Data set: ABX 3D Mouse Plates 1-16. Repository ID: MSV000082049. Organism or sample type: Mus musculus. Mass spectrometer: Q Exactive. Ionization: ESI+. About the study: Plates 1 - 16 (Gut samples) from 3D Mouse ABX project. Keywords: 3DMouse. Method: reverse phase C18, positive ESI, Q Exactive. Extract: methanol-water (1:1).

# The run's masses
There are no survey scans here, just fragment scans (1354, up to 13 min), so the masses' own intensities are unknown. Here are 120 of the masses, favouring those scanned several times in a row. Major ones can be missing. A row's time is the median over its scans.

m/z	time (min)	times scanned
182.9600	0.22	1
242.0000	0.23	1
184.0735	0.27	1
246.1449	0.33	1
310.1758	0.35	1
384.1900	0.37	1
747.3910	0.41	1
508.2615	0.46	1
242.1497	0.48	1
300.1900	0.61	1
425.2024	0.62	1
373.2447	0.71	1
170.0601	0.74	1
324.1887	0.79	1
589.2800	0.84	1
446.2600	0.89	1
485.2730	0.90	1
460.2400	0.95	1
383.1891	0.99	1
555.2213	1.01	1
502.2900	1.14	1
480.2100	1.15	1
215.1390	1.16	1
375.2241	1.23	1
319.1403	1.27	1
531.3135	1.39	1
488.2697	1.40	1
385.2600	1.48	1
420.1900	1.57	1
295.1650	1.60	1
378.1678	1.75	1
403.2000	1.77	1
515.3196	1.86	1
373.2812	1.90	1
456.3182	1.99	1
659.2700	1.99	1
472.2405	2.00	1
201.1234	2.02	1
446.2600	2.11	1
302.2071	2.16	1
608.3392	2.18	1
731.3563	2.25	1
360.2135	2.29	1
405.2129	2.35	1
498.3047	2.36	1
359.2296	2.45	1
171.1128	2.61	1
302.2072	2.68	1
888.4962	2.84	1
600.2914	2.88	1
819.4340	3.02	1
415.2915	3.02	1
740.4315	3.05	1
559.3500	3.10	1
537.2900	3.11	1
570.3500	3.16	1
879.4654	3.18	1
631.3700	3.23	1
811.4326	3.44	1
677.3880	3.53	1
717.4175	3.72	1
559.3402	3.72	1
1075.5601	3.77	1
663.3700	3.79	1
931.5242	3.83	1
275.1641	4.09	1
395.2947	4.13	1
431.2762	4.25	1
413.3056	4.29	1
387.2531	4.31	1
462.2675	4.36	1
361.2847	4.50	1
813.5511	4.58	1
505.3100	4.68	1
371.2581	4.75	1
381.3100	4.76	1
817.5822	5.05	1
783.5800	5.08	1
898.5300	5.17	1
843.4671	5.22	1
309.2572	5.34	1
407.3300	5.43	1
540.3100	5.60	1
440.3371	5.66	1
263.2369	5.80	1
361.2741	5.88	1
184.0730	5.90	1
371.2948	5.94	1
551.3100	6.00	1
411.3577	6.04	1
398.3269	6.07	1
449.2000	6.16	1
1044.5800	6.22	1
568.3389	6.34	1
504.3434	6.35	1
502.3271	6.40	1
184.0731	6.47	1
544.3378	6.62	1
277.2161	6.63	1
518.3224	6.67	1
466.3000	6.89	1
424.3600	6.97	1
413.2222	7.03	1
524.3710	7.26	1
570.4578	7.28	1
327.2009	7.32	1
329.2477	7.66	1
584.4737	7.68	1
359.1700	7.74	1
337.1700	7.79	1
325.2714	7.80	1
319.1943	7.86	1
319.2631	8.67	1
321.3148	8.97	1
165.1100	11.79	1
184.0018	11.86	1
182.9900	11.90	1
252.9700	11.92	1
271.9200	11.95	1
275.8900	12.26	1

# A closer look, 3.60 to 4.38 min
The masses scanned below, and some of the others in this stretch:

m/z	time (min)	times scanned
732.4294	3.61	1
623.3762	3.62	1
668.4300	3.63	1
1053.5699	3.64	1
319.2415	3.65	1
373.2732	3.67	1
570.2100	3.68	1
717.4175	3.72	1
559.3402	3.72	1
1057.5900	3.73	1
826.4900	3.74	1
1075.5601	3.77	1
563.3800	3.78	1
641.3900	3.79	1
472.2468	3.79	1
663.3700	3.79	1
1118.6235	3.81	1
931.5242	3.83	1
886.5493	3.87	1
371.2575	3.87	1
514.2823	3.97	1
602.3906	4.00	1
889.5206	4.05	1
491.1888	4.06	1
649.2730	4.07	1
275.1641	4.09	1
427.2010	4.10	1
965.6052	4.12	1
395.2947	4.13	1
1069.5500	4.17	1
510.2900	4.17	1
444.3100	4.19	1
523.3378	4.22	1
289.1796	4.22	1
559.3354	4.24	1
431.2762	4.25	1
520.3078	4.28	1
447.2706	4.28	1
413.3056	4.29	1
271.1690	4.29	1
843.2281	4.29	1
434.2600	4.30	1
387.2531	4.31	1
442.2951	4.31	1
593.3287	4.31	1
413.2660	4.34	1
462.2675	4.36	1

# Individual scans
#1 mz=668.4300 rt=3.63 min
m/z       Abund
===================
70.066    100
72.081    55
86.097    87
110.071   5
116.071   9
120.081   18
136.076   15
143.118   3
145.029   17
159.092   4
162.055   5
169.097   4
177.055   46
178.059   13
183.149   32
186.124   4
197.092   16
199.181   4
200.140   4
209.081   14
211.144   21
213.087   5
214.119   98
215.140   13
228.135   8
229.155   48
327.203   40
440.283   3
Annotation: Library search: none. No formula scored well. Small ions: 136.076 C8H10NO+, 120.081 C8H10N+, 116.071 C5H10NO2+, 110.071 C5H8N3+, 86.097 C5H12N+, 72.081 C4H10N+, 70.066 C4H8N+. Commonly read as 136.076 (tyrosine immonium), 120.081 (phenylalanine immonium), 86.097 (leucine or isoleucine immonium), though other structures fit.

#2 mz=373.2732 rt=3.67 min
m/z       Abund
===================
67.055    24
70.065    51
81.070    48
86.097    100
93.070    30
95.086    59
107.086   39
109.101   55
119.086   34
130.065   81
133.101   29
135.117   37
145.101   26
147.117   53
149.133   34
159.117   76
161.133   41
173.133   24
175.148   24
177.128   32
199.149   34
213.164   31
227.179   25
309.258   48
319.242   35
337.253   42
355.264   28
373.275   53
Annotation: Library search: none. No formula scored well. Losses from the precursor: H2O to 355.264, 2 H2O to 337.253, 3 H2O to 319.242, CH2O2 + H2O to 309.258. Small ions: 173.133 C13H17+, 161.133 C12H17+, 159.117 C12H15+, 149.133 C11H17+, 147.117 C11H15+, 145.101 C11H13+, 135.117 C10H15+, 133.101 C10H13+, 130.065 C9H8N+, 119.086 C9H11+, 109.101 C8H13+, 107.086 C8H11+, 95.086 C7H11+, 93.070 C7H9+, 86.097 C5H12N+, 81.070 C6H9+, 70.065 C4H8N+, 67.055 C5H7+. Commonly read as 130.065 (indole methylene), 86.097 (leucine or isoleucine immonium), 70.065 (proline immonium), though other structures fit.

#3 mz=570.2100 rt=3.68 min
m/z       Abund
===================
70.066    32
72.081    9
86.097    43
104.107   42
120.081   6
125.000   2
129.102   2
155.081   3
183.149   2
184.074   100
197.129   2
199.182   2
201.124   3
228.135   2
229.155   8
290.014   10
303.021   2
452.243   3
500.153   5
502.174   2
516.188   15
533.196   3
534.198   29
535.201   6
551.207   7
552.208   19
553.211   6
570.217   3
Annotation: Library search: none. No formula scored well. Small ions: 120.081 C8H10N+, 104.107 C5H14NO+, 86.097 C5H12N+, 72.081 C4H10N+, 70.066 C4H8N+. Commonly read as 104.107 (choline), 70.066 (proline immonium), though other structures fit.

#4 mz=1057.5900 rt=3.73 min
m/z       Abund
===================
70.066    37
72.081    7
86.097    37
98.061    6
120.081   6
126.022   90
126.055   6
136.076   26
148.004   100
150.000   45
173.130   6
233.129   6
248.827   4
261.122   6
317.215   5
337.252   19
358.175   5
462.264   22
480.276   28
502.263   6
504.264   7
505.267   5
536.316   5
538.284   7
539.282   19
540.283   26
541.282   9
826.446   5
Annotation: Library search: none. No formula scored well. Small ions: 136.076 C8H10NO+, 120.081 C8H10N+, 98.061 C5H8NO+, 86.097 C5H12N+, 72.081 C4H10N+, 70.066 C4H8N+. Commonly read as 136.076 (tyrosine immonium), 86.097 (leucine or isoleucine immonium), 70.066 (proline immonium), though other structures fit.

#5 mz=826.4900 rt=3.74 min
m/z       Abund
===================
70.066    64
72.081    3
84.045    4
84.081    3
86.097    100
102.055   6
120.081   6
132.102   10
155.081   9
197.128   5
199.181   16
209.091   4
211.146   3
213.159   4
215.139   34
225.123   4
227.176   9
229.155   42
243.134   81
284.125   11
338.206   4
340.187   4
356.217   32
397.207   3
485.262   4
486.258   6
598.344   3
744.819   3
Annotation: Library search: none. No formula scored well. Small ions: 132.102 C6H14NO2+, 120.081 C8H10N+, 102.055 C4H8NO2+, 86.097 C5H12N+, 70.066 C4H8N+. Commonly read as 86.097 (leucine or isoleucine immonium), 70.066 (proline immonium), though other structures fit.

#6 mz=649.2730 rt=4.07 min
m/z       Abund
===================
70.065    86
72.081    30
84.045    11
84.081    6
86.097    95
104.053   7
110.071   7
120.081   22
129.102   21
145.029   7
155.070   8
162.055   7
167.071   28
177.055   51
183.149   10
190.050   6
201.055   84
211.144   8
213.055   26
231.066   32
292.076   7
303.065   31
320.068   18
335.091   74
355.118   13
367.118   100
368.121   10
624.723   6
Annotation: Likely formula C35H40N2O10 ([M+H]+, ion C35H41N2O10+). Estimated probability 0.80.
Annotated peaks:
- 70.065: C4H8N+
- 72.081: C4H10N+
- 84.045: C4H6NO+
- 84.081: C5H10N+
- 86.097: C5H12N+
- 120.081: C8H10N+
- 145.029: C9H5O2+
- 155.070: C8H11O3+
- 162.055: C9H8NO2+
- 167.071: C9H11O3+
- 177.055: C10H9O3+
- 183.149: C10H19N2O+
- 190.050: C10H8NO3+
- 201.055: C12H9O3+
- 211.144: C11H19N2O2+
- 213.055: C13H9O3+
- 231.066: C13H11O4+
- 303.065: C19H11O4+
- 320.068: C19H12O5+•
- 335.091: C20H15O5+
- 355.118: C20H19O6+
- 367.118: C21H19O6+
Possible structures for C35H40N2O10 [M+H]+ (probability):
- COc1cc(C=CC(=O)NCCCCNC(=O)C=Cc2cc(OC)c3c(c2)C(CO)C(c2cc(OC)c(O)c(OC)c2)O3)ccc1O (in silico) (0.10)
- not listed (0.90)

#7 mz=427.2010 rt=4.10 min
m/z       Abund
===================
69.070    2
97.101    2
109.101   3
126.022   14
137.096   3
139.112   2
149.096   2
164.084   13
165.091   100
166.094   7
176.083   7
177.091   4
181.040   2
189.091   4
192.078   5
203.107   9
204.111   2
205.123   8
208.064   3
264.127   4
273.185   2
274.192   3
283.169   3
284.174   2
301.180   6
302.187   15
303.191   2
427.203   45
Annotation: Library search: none. Ranked ion formulas (unconfirmed): C19H31N4O5S+ 0.14.

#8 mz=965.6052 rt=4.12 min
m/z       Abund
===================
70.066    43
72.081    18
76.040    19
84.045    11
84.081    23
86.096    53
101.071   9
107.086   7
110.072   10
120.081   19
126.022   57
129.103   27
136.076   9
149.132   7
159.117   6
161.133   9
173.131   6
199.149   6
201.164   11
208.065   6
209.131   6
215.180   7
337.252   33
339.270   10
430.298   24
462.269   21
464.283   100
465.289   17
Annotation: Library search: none. No formula scored well. Small ions: 161.133 C12H17+, 159.117 C12H15+, 149.132 C11H17+, 136.076 C8H10NO+, 120.081 C8H10N+, 107.086 C8H11+, 101.071 C4H9N2O+, 86.096 C5H12N+, 84.081 C5H10N+, 84.045 C4H6NO+, 76.040 C2H6NO2+, 72.081 C4H10N+, 70.066 C4H8N+. Commonly read as 120.081 (phenylalanine immonium), 86.096 (leucine or isoleucine immonium), 84.081 (lysine or pipecolate immonium), though other structures fit.

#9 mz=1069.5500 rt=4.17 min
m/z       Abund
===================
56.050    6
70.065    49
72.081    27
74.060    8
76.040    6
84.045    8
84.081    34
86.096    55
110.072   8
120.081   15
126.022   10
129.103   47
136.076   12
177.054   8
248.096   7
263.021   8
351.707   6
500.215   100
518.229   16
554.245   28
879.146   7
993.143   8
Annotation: Ion formula probably C52H90KN2O14S2+. This ion alone may not settle the call. Estimated probability 0.86.
Annotated peaks:
- 56.050: C3H6N+
- 70.065: C4H8N+
- 72.081: C4H10N+
- 74.060: C3H8NO+
- 76.040: C2H6NO2+
- 84.045: C4H6NO+
- 84.081: C5H10N+
- 86.096: C5H12N+
- 120.081: C8H10N+
- 126.022: C2H8NO3S+
- 136.076: C8H10NO+
- 177.054: C10H9O3+
- 248.096: C10H18NO4S+
- 263.021: C13H11O2S2+

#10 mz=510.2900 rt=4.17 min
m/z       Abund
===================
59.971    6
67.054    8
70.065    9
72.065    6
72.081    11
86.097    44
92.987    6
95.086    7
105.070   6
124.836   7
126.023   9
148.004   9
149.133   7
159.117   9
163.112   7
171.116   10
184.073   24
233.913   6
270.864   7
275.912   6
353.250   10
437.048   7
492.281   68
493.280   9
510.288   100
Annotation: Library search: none. Ranked ion formulas (unconfirmed): C27H44NO6S+ 0.25. Losses from the precursor: H2O to 492.281. Small ions: 171.116 C13H15+, 163.112 C11H15O+, 159.117 C12H15+, 149.133 C11H17+, 105.070 C8H9+, 95.086 C7H11+, 86.097 C5H12N+, 72.081 C4H10N+, 70.065 C4H8N+, 67.054 C5H7+.

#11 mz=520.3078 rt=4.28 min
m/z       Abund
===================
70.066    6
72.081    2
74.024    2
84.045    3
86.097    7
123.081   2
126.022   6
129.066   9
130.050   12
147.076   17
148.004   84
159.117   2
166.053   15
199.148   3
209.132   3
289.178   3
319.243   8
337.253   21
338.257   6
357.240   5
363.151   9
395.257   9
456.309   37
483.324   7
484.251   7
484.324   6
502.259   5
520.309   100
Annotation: Ion formula probably C27H47NNaO5S+. A better scan would help confirm this. Estimated probability 0.67.
Annotated peaks:
- 70.066: C4H8N+
- 86.097: C5H12N+
- 126.022: C2H8NO3S+
- 130.050: C5H8NO3+
- 166.053: C5H12NO3S+
- 357.240: C21H34NaO3+
- 456.309: C26H43NNaO4+ (CH4OS lost)
- 520.309: C27H47NNaO5S+ (precursor)

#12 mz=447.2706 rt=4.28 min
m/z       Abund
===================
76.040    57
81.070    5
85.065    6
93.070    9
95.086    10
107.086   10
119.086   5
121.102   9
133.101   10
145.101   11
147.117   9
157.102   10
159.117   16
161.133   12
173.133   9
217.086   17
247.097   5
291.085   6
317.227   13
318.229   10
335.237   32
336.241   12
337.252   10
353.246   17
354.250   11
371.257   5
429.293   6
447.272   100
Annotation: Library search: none. No formula scored well. Losses from the precursor: C5H7NO3 to 318.229. Small ions: 173.133 C13H17+, 161.133 C12H17+, 159.117 C12H15+, 157.102 C12H13+, 147.117 C11H15+, 145.101 C11H13+, 133.101 C10H13+, 121.102 C9H13+, 119.086 C9H11+, 107.086 C8H11+, 95.086 C7H11+, 93.070 C7H9+, 85.065 C5H9O+, 81.070 C6H9+, 76.040 C2H6NO2+.

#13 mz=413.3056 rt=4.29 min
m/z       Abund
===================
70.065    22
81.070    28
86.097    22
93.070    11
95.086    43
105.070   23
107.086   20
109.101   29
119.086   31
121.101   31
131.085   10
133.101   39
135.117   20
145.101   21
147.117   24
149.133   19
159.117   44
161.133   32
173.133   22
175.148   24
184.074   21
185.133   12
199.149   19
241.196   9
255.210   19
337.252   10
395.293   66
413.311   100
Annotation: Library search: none. No formula scored well. Small ions: 173.133 C13H17+, 161.133 C12H17+, 159.117 C12H15+, 149.133 C11H17+, 147.117 C11H15+, 145.101 C11H13+, 135.117 C10H15+, 133.101 C10H13+, 131.085 C10H11+, 121.101 C9H13+, 119.086 C9H11+, 109.101 C8H13+, 107.086 C8H11+, 105.070 C8H9+, 95.086 C7H11+, 93.070 C7H9+, 86.097 C5H12N+, 81.070 C6H9+, 70.065 C4H8N+. Commonly read as 70.065 (proline immonium), though other structures fit.

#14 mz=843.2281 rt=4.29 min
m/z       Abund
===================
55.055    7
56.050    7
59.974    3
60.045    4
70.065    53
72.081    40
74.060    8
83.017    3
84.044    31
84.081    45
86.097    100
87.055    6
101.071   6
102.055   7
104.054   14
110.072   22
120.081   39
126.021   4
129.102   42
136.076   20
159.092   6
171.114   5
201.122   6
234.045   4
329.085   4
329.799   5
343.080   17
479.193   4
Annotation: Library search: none. No formula scored well. Small ions: 159.092 C10H11N2+, 136.076 C8H10NO+, 120.081 C8H10N+, 110.072 C5H8N3+, 102.055 C4H8NO2+, 101.071 C4H9N2O+, 87.055 C3H7N2O+, 86.097 C5H12N+, 84.081 C5H10N+, 84.044 C4H6NO+, 74.060 C3H8NO+, 72.081 C4H10N+, 70.065 C4H8N+, 56.050 C3H6N+, 55.055 C4H7+. Commonly read as 136.076 (tyrosine immonium), 120.081 (phenylalanine immonium), 110.072 (histidine immonium), though other structures fit.

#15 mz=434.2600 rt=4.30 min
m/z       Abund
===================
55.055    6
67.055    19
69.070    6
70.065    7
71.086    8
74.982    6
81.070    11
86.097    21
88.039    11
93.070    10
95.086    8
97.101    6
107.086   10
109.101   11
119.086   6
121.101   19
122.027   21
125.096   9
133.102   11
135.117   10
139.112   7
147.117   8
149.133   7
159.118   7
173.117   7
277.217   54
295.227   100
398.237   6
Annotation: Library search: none. No formula scored well. Small ions: 159.118 C12H15+, 149.133 C11H17+, 147.117 C11H15+, 139.112 C9H15O+, 135.117 C10H15+, 133.102 C10H13+, 121.101 C9H13+, 119.086 C9H11+, 109.101 C8H13+, 107.086 C8H11+, 97.101 C7H13+, 95.086 C7H11+, 93.070 C7H9+, 88.039 C3H6NO2+, 86.097 C5H12N+, 81.070 C6H9+, 71.086 C5H11+, 70.065 C4H8N+, 69.070 C5H9+, 67.055 C5H7+, 55.055 C4H7+. Commonly read as 86.097 (leucine or isoleucine immonium), though other structures fit.

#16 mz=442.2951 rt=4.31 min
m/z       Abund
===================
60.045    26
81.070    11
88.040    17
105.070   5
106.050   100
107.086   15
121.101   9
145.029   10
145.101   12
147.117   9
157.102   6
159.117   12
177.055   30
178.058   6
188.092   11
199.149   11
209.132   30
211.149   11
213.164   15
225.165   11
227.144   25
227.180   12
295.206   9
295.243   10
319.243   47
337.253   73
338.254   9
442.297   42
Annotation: Likely formula C27H43NO6 ([M+H-2H2O]+, ion C27H40NO4+). Estimated probability 0.87. Likely class: Steroids and steroid derivatives.
Annotated peaks:
- 60.045: C2H6NO+
- 81.070: C6H9+
- 88.040: C3H6NO2+
- 105.070: C8H9+
- 106.050: C3H8NO3+
- 107.086: C8H11+
- 121.101: C9H13+
- 145.029: C9H5O2+
- 145.101: C11H13+
- 147.117: C11H15+
- 157.102: C12H13+
- 159.117: C12H15+
- 177.055: C10H9O3+
- 188.092: C8H14NO4+
- 199.149: C15H19+
- 209.132: C16H17+
- 211.149: C16H19+
- 213.164: C16H21+
- 227.144: C16H19O+
- 227.180: C17H23+
- 295.206: C21H27O+
- 295.243: C22H31+
- 319.243: C24H31+
- 337.253: C24H33O+
- 442.297: C27H40NO4+ (precursor)
Possible structures for C27H43NO6 [M+H-2H2O]+ (probability):
- CC(CCC(=O)NC(CO)C(=O)O)C1CCC2=C3CCC4CC(O)CCC4(C)C3CC(O)C21C (in silico) (0.15)
- not listed (0.85)

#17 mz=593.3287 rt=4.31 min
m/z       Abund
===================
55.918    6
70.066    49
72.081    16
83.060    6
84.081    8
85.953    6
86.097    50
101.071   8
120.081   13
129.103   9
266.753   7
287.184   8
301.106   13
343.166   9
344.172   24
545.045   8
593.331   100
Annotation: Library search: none. Ranked ion formulas (unconfirmed): C28H53N2O7S2+ 0.48. Small ions: 120.081 C8H10N+, 101.071 C4H9N2O+, 86.097 C5H12N+, 84.081 C5H10N+, 83.060 C4H7N2+, 72.081 C4H10N+, 70.066 C4H8N+. Commonly read as 120.081 (phenylalanine immonium), 86.097 (leucine or isoleucine immonium), 84.081 (lysine or pipecolate immonium), though other structures fit.

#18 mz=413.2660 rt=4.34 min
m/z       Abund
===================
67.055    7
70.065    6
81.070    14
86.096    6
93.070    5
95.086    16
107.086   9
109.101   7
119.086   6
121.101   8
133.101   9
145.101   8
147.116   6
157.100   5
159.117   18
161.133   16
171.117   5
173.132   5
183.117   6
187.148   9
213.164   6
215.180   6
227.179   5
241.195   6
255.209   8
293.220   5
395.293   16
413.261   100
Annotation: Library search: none. No formula scored well. Small ions: 173.132 C13H17+, 171.117 C13H15+, 161.133 C12H17+, 159.117 C12H15+, 147.116 C11H15+, 145.101 C11H13+, 133.101 C10H13+, 121.101 C9H13+, 119.086 C9H11+, 109.101 C8H13+, 107.086 C8H11+, 95.086 C7H11+, 93.070 C7H9+, 86.096 C5H12N+, 81.070 C6H9+, 70.065 C4H8N+, 67.055 C5H7+. Commonly read as 86.096 (leucine or isoleucine immonium), 70.065 (proline immonium), though other structures fit.

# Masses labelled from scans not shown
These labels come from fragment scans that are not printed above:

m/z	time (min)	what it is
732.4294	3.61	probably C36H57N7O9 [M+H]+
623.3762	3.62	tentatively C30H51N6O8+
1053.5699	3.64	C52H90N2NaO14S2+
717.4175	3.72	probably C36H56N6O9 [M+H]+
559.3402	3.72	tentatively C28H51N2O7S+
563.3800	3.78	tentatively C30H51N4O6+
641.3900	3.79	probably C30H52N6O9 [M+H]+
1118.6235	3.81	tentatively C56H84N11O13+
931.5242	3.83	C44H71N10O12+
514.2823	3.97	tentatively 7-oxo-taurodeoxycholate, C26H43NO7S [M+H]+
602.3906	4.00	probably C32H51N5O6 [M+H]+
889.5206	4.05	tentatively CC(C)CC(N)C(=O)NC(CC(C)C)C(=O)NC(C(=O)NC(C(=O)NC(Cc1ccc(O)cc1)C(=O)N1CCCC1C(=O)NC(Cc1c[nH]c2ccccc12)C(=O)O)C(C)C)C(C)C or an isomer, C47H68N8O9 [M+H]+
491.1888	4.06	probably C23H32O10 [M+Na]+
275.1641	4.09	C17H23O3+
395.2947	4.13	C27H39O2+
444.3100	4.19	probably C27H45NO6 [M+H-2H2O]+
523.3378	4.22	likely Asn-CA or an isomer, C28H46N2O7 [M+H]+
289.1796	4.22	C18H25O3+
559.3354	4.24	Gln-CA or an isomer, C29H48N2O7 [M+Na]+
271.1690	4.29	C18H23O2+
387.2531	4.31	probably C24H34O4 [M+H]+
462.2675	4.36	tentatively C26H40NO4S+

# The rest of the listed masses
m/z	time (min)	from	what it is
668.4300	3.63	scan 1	not assigned
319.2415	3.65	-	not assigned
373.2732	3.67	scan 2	not assigned
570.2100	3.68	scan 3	not assigned
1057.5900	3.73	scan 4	not assigned
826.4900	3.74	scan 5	not assigned
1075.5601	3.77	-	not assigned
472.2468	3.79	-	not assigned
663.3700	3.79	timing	probably [M+Na]+ of the molecule that gives 641.3900 (C30H52N6O9)
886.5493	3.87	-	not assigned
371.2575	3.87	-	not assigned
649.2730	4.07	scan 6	probably C35H40N2O10 [M+H]+
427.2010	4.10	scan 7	not assigned
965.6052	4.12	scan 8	not assigned
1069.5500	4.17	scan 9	tentatively C52H90KN2O14S2+
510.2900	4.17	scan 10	not assigned
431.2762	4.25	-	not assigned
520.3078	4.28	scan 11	tentatively C27H47NNaO5S+
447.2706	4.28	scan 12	not assigned
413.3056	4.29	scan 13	not assigned
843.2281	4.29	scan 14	not assigned
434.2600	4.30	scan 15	not assigned
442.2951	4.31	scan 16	probably C27H43NO6 [M+H-2H2O]+
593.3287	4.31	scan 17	not assigned
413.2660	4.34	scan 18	not assigned

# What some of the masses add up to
- At 3.79 min, 2 masses probably come from one molecule, C30H52N6O9: 641.3900 [M+H]+ and 663.3700 [M+Na]+.